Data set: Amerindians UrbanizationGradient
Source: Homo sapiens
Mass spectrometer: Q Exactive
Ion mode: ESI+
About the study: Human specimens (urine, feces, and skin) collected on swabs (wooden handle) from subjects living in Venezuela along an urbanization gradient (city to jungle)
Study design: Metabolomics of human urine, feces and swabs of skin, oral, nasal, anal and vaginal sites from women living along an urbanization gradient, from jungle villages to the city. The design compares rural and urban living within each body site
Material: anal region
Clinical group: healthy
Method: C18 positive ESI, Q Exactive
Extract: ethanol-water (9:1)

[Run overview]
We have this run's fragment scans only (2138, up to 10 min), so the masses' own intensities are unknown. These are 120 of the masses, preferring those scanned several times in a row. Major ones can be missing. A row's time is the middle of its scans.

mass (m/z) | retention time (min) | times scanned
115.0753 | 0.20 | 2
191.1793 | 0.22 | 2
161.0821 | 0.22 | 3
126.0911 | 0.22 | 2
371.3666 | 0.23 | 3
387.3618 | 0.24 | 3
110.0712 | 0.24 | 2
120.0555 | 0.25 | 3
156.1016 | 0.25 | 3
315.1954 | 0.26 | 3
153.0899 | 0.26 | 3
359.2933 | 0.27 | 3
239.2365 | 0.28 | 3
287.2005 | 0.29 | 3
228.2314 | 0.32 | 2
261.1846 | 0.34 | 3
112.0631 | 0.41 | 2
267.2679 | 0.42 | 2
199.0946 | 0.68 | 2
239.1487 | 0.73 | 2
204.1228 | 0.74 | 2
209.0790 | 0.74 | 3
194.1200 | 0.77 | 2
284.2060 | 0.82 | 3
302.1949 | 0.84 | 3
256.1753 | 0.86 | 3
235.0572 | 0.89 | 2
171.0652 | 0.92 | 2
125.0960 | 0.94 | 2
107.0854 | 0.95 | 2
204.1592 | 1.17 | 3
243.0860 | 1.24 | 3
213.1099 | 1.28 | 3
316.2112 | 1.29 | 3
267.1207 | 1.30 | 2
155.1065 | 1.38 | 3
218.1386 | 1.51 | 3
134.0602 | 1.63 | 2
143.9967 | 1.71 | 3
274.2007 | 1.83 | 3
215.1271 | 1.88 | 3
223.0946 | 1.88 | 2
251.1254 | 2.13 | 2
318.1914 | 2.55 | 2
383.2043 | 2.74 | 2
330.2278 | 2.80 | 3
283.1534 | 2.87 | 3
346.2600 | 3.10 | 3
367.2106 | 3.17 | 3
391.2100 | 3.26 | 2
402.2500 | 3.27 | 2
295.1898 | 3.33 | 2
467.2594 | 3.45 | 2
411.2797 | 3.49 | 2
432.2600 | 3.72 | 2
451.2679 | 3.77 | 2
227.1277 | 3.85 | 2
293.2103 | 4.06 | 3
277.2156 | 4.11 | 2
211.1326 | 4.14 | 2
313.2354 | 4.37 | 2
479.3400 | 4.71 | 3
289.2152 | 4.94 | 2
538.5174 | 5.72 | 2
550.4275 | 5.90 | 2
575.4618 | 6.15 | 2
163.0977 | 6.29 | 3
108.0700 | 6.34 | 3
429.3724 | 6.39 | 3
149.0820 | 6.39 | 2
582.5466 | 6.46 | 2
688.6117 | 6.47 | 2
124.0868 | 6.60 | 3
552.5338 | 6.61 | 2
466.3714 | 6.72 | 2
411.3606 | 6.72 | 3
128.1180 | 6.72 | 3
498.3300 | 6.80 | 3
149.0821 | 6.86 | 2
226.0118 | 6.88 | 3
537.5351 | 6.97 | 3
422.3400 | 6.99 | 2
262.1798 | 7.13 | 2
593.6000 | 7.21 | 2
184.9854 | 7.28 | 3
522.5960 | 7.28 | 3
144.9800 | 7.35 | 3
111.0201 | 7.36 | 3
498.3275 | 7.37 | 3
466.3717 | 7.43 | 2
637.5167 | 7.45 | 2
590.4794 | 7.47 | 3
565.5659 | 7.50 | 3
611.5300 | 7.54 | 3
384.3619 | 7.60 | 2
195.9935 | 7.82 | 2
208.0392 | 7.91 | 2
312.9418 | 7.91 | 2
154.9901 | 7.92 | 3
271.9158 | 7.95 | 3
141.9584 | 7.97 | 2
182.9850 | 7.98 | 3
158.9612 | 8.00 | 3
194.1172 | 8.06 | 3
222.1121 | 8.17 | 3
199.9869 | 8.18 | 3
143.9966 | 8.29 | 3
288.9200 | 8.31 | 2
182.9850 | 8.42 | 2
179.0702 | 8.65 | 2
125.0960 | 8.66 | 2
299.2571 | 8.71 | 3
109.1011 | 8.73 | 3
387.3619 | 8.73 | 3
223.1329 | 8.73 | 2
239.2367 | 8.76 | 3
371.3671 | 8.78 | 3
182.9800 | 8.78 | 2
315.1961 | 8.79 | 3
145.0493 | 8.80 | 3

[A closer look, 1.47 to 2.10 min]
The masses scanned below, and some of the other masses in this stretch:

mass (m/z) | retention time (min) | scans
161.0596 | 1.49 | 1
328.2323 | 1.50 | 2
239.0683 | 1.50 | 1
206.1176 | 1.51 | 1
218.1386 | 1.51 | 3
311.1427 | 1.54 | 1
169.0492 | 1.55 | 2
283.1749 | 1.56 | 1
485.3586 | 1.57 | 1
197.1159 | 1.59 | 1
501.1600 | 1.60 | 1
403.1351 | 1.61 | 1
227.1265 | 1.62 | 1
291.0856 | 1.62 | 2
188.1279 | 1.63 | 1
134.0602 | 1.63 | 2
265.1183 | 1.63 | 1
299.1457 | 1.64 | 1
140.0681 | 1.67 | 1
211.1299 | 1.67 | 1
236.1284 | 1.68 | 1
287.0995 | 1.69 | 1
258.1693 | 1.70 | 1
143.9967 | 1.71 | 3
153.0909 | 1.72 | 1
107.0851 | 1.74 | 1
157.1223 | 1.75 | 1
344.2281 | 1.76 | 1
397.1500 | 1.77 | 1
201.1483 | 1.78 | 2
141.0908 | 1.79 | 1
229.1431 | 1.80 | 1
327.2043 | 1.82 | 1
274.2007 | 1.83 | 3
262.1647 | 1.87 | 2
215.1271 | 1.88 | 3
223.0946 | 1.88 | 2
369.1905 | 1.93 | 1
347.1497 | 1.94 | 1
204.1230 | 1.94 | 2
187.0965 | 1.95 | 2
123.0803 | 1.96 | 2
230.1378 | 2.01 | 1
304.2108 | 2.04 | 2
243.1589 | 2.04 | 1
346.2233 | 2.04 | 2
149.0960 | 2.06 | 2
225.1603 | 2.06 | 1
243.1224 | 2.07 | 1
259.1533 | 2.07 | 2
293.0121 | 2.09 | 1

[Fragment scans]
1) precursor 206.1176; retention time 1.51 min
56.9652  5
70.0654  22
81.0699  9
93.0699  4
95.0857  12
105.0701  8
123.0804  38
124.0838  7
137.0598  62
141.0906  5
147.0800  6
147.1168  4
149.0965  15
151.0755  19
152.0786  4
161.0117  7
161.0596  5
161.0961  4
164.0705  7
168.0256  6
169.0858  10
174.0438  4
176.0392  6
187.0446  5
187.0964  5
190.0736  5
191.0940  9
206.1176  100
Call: Best ion formula, uncertain: C12H16NO2+.
Peaks: 206.1176 C12H16NO2+ (precursor); 191.0940 C11H13NO2+•; 164.0705 C9H10NO2+ (C3H6 lost); 161.0961 C11H13O+ (CH3NO lost); 161.0596 C10H9O2+ (C2H7N lost); 151.0755 C9H11O2+ (C3H5N lost); 149.0965 C10H13O+ (C2H3NO lost); 147.1168 C11H15+ (CHNO2 lost); 147.0800 C10H11O+ (C2H5NO lost); 141.0906 C8H13O2+ (C4H3N lost); 137.0598 C8H9O2+ (C4H7N lost); 123.0804 C8H11O+ (C4H5NO lost); 105.0701 C8H9+; 95.0857 C7H11+; 93.0699 C7H9+; 81.0699 C6H9+; 70.0654 C4H8N+

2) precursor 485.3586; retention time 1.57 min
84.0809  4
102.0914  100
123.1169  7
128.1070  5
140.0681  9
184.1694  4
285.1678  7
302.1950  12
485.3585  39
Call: Likely CC1(C)CC(OC(=O)CCC(=O)OC2CC(C)(C)N(CCO)C(C)(C)C2)CC(C)(C)N1CCO (C26H48N2O6, [M+H]+).
Peaks: 485.3585 C26H49N2O6+ (precursor); 302.1950 C15H28NO5+; 184.1694 C11H22NO+; 128.1070 C7H14NO+; 123.1169 C9H15+; 102.0914 C5H12NO+
Possible structures for C26H48N2O6 [M+H]+ (probability): CC1(C)CC(OC(=O)CCC(=O)OC2CC(C)(C)N(CCO)C(C)(C)C2)CC(C)(C)N1CCO, p=0.71; CCON1C(C)(C)CC(OC(=O)CCC(=O)OC2CC(C)(C)N(OCC)C(C)(C)C2)CC1(C)C, p=0.04; other, p=0.25

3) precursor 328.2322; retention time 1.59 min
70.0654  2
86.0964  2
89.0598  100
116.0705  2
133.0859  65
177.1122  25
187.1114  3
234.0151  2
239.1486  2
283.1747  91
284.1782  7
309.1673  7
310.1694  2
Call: [M+NH4]+ of C14H30O7; best candidate, uncertain: CCOCCOCCOCCOCCOCCOCCO. Class: Organooxygen compounds.
Peaks: 283.1747 C12H27O7+ (C2H7N lost); 177.1122 C8H17O4+; 89.0598 C4H9O2+
Possible structures for C14H30O7 [M+NH4]+ (probability): CCOCCOCCOCCOCCOCCOCCO, p=0.62; other, p=0.38

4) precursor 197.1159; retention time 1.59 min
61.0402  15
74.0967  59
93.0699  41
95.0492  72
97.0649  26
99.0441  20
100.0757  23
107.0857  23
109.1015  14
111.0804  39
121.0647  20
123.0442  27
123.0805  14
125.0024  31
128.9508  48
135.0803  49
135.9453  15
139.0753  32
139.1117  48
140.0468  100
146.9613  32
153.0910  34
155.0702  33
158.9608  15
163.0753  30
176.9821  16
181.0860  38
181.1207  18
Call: Ion formula C11H17O3+; adduct and structure open. A better scan would help confirm this.
Peaks: 181.0860 C10H13O3+ (CH4 lost); 163.0753 C10H11O2+; 155.0702 C8H11O3+ (C3H6 lost); 153.0910 C9H13O2+ (C2H4O lost); 140.0468 C7H8O3+•; 139.1117 C9H15O+ (C2H2O2 lost); 139.0753 C8H11O2+ (C3H6O lost); 135.0803 C9H11O+ (C2H6O2 lost); 123.0805 C8H11O+ (C3H6O2 lost); 123.0442 C7H7O2+ (C4H10O lost); 121.0647 C8H9O+ (C3H8O2 lost); 111.0804 C7H11O+ (C4H6O2 lost); 109.1015 C8H13+ (C3H4O3 lost); 107.0857 C8H11+ (C3H6O3 lost); 99.0441 C5H7O2+ (C6H10O lost); 97.0649 C6H9O+; 95.0492 C6H7O+; 93.0699 C7H9+

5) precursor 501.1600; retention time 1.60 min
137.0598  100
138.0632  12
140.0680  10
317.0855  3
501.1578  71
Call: [M+Na]+ of C20H30O13; a weak lead is Kelampayoside A, COc1cc(OC2OC(COC3OCC(O)(CO)C3O)C(O)C(O)C2O)cc(OC)c1OC or something close to it.
Peaks: 501.1578 C20H30NaO13+ (precursor); 137.0598 C8H9O2+
Possible structures for C20H30O13 [M+Na]+ (probability): Kelampayoside A, COc1cc(OC2OC(COC3OCC(O)(CO)C3O)C(O)C(O)C2O)cc(OC)c1OC, p=0.14; COc1cc(OC2OC(COC3OCC(O)C(O)C3O)C(O)C(O)C2O)cc(OC)c1OC, p=0.04; other, p=0.82

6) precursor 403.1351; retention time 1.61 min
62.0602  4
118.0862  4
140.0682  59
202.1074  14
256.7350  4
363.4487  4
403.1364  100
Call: Best ion formula, uncertain: C19H24NaO8+. This ion alone may not settle the call.

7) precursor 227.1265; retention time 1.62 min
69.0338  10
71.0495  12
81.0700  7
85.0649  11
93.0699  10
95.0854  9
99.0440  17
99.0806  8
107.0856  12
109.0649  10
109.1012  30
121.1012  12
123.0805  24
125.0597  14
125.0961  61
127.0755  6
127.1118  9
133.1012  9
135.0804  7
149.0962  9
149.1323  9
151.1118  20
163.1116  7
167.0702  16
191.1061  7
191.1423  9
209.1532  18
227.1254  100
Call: Losses from the precursor: 2 H2O to 191.1061, CH2O2 + H2O to 163.1116, C5H8O4 to 95.0854, C6H10O4 to 81.0700. Low-mass fragments fit 149.1323 C11H17+, 109.1012 C8H13+, 107.0856 C8H11+, 95.0854 C7H11+, 93.0699 C7H9+, 81.0700 C6H9+, 71.0495 C4H7O+, 69.0338 C4H5O+. Ranked ion formulas (unconfirmed): C12H19O4+ 0.23. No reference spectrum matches.

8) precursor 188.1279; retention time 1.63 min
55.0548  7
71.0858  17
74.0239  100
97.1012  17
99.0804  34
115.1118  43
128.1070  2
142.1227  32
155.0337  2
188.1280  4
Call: Likely 2-amino-4-oxononanoic acid, CCCCCC(=O)CC(N)C(=O)O (C9H17NO3, [M+H]+).
Peaks: 188.1280 C9H18NO3+ (precursor); 142.1227 C8H16NO+ (CH2O2 lost); 115.1118 C7H15O+ (C2H3NO2 lost); 99.0804 C6H11O+ (C3H7NO2 lost); 97.1012 C7H13+ (C2H5NO3 lost); 74.0239 C2H4NO2+; 71.0858 C5H11+; 55.0548 C4H7+
Possible structures for C9H17NO3 [M+H]+ (probability): 2-amino-4-oxononanoic acid, CCCCCC(=O)CC(N)C(=O)O, p=0.70; other, p=0.30

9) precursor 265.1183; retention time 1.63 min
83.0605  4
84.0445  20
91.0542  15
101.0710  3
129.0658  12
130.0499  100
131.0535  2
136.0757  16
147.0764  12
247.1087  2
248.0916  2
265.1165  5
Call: Level 2: Phenylacetylglutamine | C13H16N2O4 | [M+H]+ | NC(=O)CCC(NC(=O)Cc1ccccc1)C(=O)O.
Peaks: 265.1165 C13H17N2O4+ (precursor); 248.0916 C13H14NO4+ (NH3 lost); 247.1087 C13H15N2O3+ (H2O lost); 147.0764 C5H11N2O3+; 136.0757 C8H10NO+; 130.0499 C5H8NO3+; 129.0658 C5H9N2O2+; 101.0710 C4H9N2O+; 91.0542 C7H7+ benzyl/tropylium; 84.0445 C4H6NO+; 83.0605 C4H7N2+

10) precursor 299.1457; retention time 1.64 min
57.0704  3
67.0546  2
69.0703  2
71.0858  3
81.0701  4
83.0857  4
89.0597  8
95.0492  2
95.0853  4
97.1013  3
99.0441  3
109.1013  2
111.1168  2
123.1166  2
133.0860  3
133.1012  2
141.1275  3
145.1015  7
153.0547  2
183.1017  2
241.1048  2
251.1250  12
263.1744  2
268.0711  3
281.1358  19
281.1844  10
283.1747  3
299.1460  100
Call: Ion C13H24NaO6+, likely [M+Na]+ of C13H24O6; structure open. A better scan would help confirm this.
Peaks: 299.1460 C13H24NaO6+ (precursor); 281.1358 C13H22NaO5+ (H2O lost); 251.1250 C12H20NaO4+ (CH4O2 lost); 241.1048 C10H18NaO5+ (C3H6O lost); 183.1017 C10H15O3+; 153.0547 C8H9O3+; 145.1015 C11H13+; 141.1275 C9H17O+; 123.1166 C9H15+; 111.1168 C8H15+; 109.1013 C8H13+; 99.0441 C5H7O2+; 97.1013 C7H13+; 95.0853 C7H11+; 95.0492 C6H7O+; 89.0597 C4H9O2+; 83.0857 C6H11+; 81.0701 C6H9+; 71.0858 C5H11+; 69.0703 C5H9+; 67.0546 C5H7+; 57.0704 C4H9+

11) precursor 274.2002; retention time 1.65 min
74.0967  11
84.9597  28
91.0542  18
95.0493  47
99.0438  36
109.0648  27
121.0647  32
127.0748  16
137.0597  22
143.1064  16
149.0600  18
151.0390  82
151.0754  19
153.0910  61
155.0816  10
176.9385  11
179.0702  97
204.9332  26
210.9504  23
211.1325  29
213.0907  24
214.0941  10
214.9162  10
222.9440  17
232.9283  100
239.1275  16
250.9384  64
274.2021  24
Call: Best ion formula, uncertain: C14H28NO4+. A better scan would help confirm this. Much of the strong signal is not assigned to this ion.

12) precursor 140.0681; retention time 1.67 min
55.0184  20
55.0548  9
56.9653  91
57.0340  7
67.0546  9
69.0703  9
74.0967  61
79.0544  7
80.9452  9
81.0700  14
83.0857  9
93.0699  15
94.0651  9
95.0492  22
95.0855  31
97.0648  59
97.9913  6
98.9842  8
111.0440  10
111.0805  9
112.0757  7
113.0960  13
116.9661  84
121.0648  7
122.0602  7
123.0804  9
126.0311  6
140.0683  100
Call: Best ion formula, uncertain: C5H11NNaO2+. The call may need more than this one scan. Much of the strong signal is not assigned to this ion.

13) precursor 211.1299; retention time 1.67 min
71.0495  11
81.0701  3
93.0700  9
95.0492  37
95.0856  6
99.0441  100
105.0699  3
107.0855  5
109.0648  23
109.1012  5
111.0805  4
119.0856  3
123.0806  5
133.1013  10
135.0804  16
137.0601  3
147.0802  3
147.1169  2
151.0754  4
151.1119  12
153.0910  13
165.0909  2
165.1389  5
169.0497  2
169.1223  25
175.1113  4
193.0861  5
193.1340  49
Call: Low-mass fragments fit 71.0495 C4H7O+. No formula scored well. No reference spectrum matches.

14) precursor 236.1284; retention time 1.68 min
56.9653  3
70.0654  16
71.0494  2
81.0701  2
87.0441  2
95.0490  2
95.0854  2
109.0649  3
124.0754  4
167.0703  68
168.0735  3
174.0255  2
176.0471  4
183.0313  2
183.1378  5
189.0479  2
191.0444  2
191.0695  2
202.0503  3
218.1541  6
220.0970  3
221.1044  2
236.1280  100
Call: Best ion formula, uncertain: C13H18NO3+.
Peaks: 236.1280 C13H18NO3+ (precursor); 220.0970 C12H14NO3+ (CH4 lost); 167.0703 C9H11O3+ (C4H7N lost); 124.0754 C7H10NO+; 70.0654 C4H8N+

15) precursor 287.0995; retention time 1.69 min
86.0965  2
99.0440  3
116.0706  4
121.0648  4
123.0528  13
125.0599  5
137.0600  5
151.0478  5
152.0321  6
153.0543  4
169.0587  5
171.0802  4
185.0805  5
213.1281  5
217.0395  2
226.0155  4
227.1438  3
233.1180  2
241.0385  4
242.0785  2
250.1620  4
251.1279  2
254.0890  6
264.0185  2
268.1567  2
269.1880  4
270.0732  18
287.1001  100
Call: Comes out with scan 9, and the two masses fit one molecule, C13H16N2O4, as [M+H]+ there and [M+Na]+ here. [M+Na]+ of C13H16N2O4; best candidate, uncertain: Phenylacetylglutamine, NC(=O)CCC(NC(=O)Cc1ccccc1)C(=O)O.
Peaks: 287.1001 C13H16N2NaO4+ (precursor); 270.0732 C13H13NNaO4+ (NH3 lost); 242.0785 C12H13NNaO3+ (CH3NO lost); 185.0805 C9H13O4+; 171.0802 C12H11O+; 169.0587 C5H10N2NaO3+; 153.0543 C8H9O3+; 152.0321 C5H7NNaO3+; 151.0478 C5H8N2NaO2+; 137.0600 C8H9O2+; 125.0599 C7H9O2+; 123.0528 C4H8N2NaO+; 121.0648 C8H9O+; 116.0706 C5H10NO2+; 99.0440 C5H7O2+; 86.0965 C5H12N+
Possible structures for C13H16N2O4 [M+Na]+ (probability): Phenylacetylglutamine, NC(=O)CCC(NC(=O)Cc1ccccc1)C(=O)O, p=0.58; other, p=0.42

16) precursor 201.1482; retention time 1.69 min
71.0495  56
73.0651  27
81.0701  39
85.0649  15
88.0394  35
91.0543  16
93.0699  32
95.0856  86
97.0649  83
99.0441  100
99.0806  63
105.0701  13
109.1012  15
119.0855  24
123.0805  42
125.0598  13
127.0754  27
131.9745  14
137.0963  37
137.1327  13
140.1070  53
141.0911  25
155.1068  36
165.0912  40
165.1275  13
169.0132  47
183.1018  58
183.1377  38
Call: Ion C11H21O3+, likely [M+H]+ of C11H20O3; structure open.
Peaks: 183.1377 C11H19O2+ (H2O lost); 165.1275 C11H17O+ (2 H2O lost); 155.1068 C9H15O2+ (C2H6O lost); 141.0911 C8H13O2+ (C3H8O lost); 137.1327 C10H17+ (CH2O2 + H2O lost); 137.0963 C9H13O+; 127.0754 C7H11O2+ (C4H10O lost); 123.0805 C8H11O+; 119.0855 C9H11+; 109.1012 C8H13+ (C3H8O3 lost); 105.0701 C8H9+; 99.0806 C6H11O+; 99.0441 C5H7O2+; 97.0649 C6H9O+; 95.0856 C7H11+; 93.0699 C7H9+; 91.0543 C7H7+; 85.0649 C5H9O+; 81.0701 C6H9+; 73.0651 C4H9O+; 71.0495 C4H7O+

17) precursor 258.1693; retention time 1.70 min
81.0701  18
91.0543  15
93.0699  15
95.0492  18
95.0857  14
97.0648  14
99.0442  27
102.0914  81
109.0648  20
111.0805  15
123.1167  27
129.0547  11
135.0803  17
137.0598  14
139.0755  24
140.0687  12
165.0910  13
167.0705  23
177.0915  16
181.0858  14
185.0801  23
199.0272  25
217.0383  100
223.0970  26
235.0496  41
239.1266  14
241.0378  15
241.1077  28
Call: Ion formula C13H24NO4+; adduct and structure open.
Peaks: 185.0801 C9H13O4+ (C4H11N lost); 181.0858 C10H13O3+; 177.0915 C11H13O2+; 165.0910 C10H13O2+; 139.0755 C8H11O2+; 137.0598 C8H9O2+; 135.0803 C9H11O+; 129.0547 C6H9O3+; 123.1167 C9H15+; 111.0805 C7H11O+; 109.0648 C7H9O+; 99.0442 C5H7O2+; 97.0648 C6H9O+; 95.0857 C7H11+; 95.0492 C6H7O+; 93.0699 C7H9+; 91.0543 C7H7+; 81.0701 C6H9+

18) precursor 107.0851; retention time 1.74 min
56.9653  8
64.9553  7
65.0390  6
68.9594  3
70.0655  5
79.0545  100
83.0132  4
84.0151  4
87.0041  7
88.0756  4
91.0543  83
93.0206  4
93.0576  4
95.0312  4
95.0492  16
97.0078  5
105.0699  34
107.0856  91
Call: Losses from the precursor: C2H4 to 79.0545. Ranked ion formulas (unconfirmed): C8H11+ 0.62. Assuming C8H11+: fragments: 91.0543 C7H7+, 79.0545 C6H7+, 65.0390 C5H5+. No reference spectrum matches.

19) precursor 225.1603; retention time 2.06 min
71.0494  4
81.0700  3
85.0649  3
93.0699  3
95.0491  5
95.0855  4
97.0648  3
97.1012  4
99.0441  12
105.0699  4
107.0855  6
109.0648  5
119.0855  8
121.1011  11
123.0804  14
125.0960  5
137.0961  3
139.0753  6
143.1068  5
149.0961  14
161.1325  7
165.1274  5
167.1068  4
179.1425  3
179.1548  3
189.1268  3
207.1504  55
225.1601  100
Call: Ion formula C12H21N2O2+; adduct and structure open.
Peaks: 225.1601 C12H21N2O2+ (precursor); 207.1504 C12H19N2O+ (H2O lost); 179.1548 C11H19N2+ (CH2O2 lost); 167.1068 C10H15O2+ (C2H6N2 lost); 165.1274 C11H17O+ (CH4N2O lost); 149.0961 C10H13O+ (C2H8N2O lost); 143.1068 C8H15O2+ (C4H6N2 lost); 139.0753 C8H11O2+ (C4H10N2 lost); 137.0961 C9H13O+ (C3H8N2O lost); 123.0804 C8H11O+; 119.0855 C9H11+; 109.0648 C7H9O+; 107.0855 C8H11+; 105.0699 C8H9+; 99.0441 C5H7O2+; 97.1012 C7H13+; 97.0648 C6H9O+; 95.0855 C7H11+; 95.0491 C6H7O+; 93.0699 C7H9+; 85.0649 C5H9O+; 81.0700 C6H9+; 71.0494 C4H7O+

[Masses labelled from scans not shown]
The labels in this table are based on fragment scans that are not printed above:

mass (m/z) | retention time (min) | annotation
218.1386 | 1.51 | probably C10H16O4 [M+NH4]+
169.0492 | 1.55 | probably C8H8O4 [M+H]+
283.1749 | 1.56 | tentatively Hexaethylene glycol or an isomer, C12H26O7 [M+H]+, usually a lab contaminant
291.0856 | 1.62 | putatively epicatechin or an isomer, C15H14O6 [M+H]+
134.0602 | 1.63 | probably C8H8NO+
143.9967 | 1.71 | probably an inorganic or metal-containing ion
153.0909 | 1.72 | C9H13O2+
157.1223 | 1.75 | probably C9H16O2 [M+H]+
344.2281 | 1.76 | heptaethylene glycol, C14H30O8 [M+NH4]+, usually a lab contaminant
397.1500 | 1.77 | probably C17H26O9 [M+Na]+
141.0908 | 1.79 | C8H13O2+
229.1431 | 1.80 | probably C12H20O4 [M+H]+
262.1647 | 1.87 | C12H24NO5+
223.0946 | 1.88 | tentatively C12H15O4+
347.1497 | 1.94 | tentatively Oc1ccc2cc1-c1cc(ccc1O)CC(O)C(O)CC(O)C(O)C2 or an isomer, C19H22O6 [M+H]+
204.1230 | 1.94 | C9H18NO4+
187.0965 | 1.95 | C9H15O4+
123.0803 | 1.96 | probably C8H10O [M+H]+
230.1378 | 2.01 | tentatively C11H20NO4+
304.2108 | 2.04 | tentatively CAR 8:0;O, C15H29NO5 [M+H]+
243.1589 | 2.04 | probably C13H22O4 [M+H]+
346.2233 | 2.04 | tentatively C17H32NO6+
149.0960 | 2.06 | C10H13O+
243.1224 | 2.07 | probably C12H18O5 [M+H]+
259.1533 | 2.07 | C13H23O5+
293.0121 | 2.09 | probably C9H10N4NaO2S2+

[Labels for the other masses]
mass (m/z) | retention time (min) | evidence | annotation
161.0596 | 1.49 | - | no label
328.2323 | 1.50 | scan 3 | tentatively CCOCCOCCOCCOCCOCCOCCO, C14H30O7 [M+NH4]+, usually a lab contaminant
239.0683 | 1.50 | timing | probably [M+K]+ of the molecule that gives 218.1386 (C10H16O4)
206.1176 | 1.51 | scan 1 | tentatively C12H16NO2+
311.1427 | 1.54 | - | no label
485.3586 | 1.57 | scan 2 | likely CC1(C)CC(OC(=O)CCC(=O)OC2CC(C)(C)N(CCO)C(C)(C)C2)CC(C)(C)N1CCO, C26H48N2O6 [M+H]+, usually a lab contaminant
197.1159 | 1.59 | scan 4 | probably C11H17O3+
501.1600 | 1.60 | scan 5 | tentatively Kelampayoside A or an isomer, C20H30O13 [M+Na]+
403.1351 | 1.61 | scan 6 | tentatively C19H24NaO8+
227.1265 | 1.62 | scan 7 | no label
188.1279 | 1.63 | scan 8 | likely 2-amino-4-oxononanoic acid, C9H17NO3 [M+H]+
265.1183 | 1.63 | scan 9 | putatively Phenylacetylglutamine, C13H16N2O4 [M+H]+
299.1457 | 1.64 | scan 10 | probably C13H24O6 [M+Na]+
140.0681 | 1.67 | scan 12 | tentatively C5H11NNaO2+ (the spectrum may be mixed)
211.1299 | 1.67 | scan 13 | no label
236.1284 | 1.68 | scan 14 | tentatively C13H18NO3+
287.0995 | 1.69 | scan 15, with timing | probably [M+Na]+ of the molecule that gives 265.1183 (putatively Phenylacetylglutamine)
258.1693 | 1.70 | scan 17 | C13H24NO4+
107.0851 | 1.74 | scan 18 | no label
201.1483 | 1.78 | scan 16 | probably C11H20O3 [M+H]+
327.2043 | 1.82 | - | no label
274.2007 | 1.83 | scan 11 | tentatively C14H28NO4+ (the spectrum may be mixed)
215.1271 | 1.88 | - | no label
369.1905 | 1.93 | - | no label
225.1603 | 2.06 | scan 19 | C12H21N2O2+

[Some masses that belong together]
- At 1.51 min, 2 masses probably come from one molecule, C10H16O4: 218.1386 [M+NH4]+ and 239.0683 [M+K]+.
- At 1.63 min, 2 masses probably come from one molecule, putatively Phenylacetylglutamine (C13H16N2O4): 265.1183 [M+H]+ and 287.0995 [M+Na]+.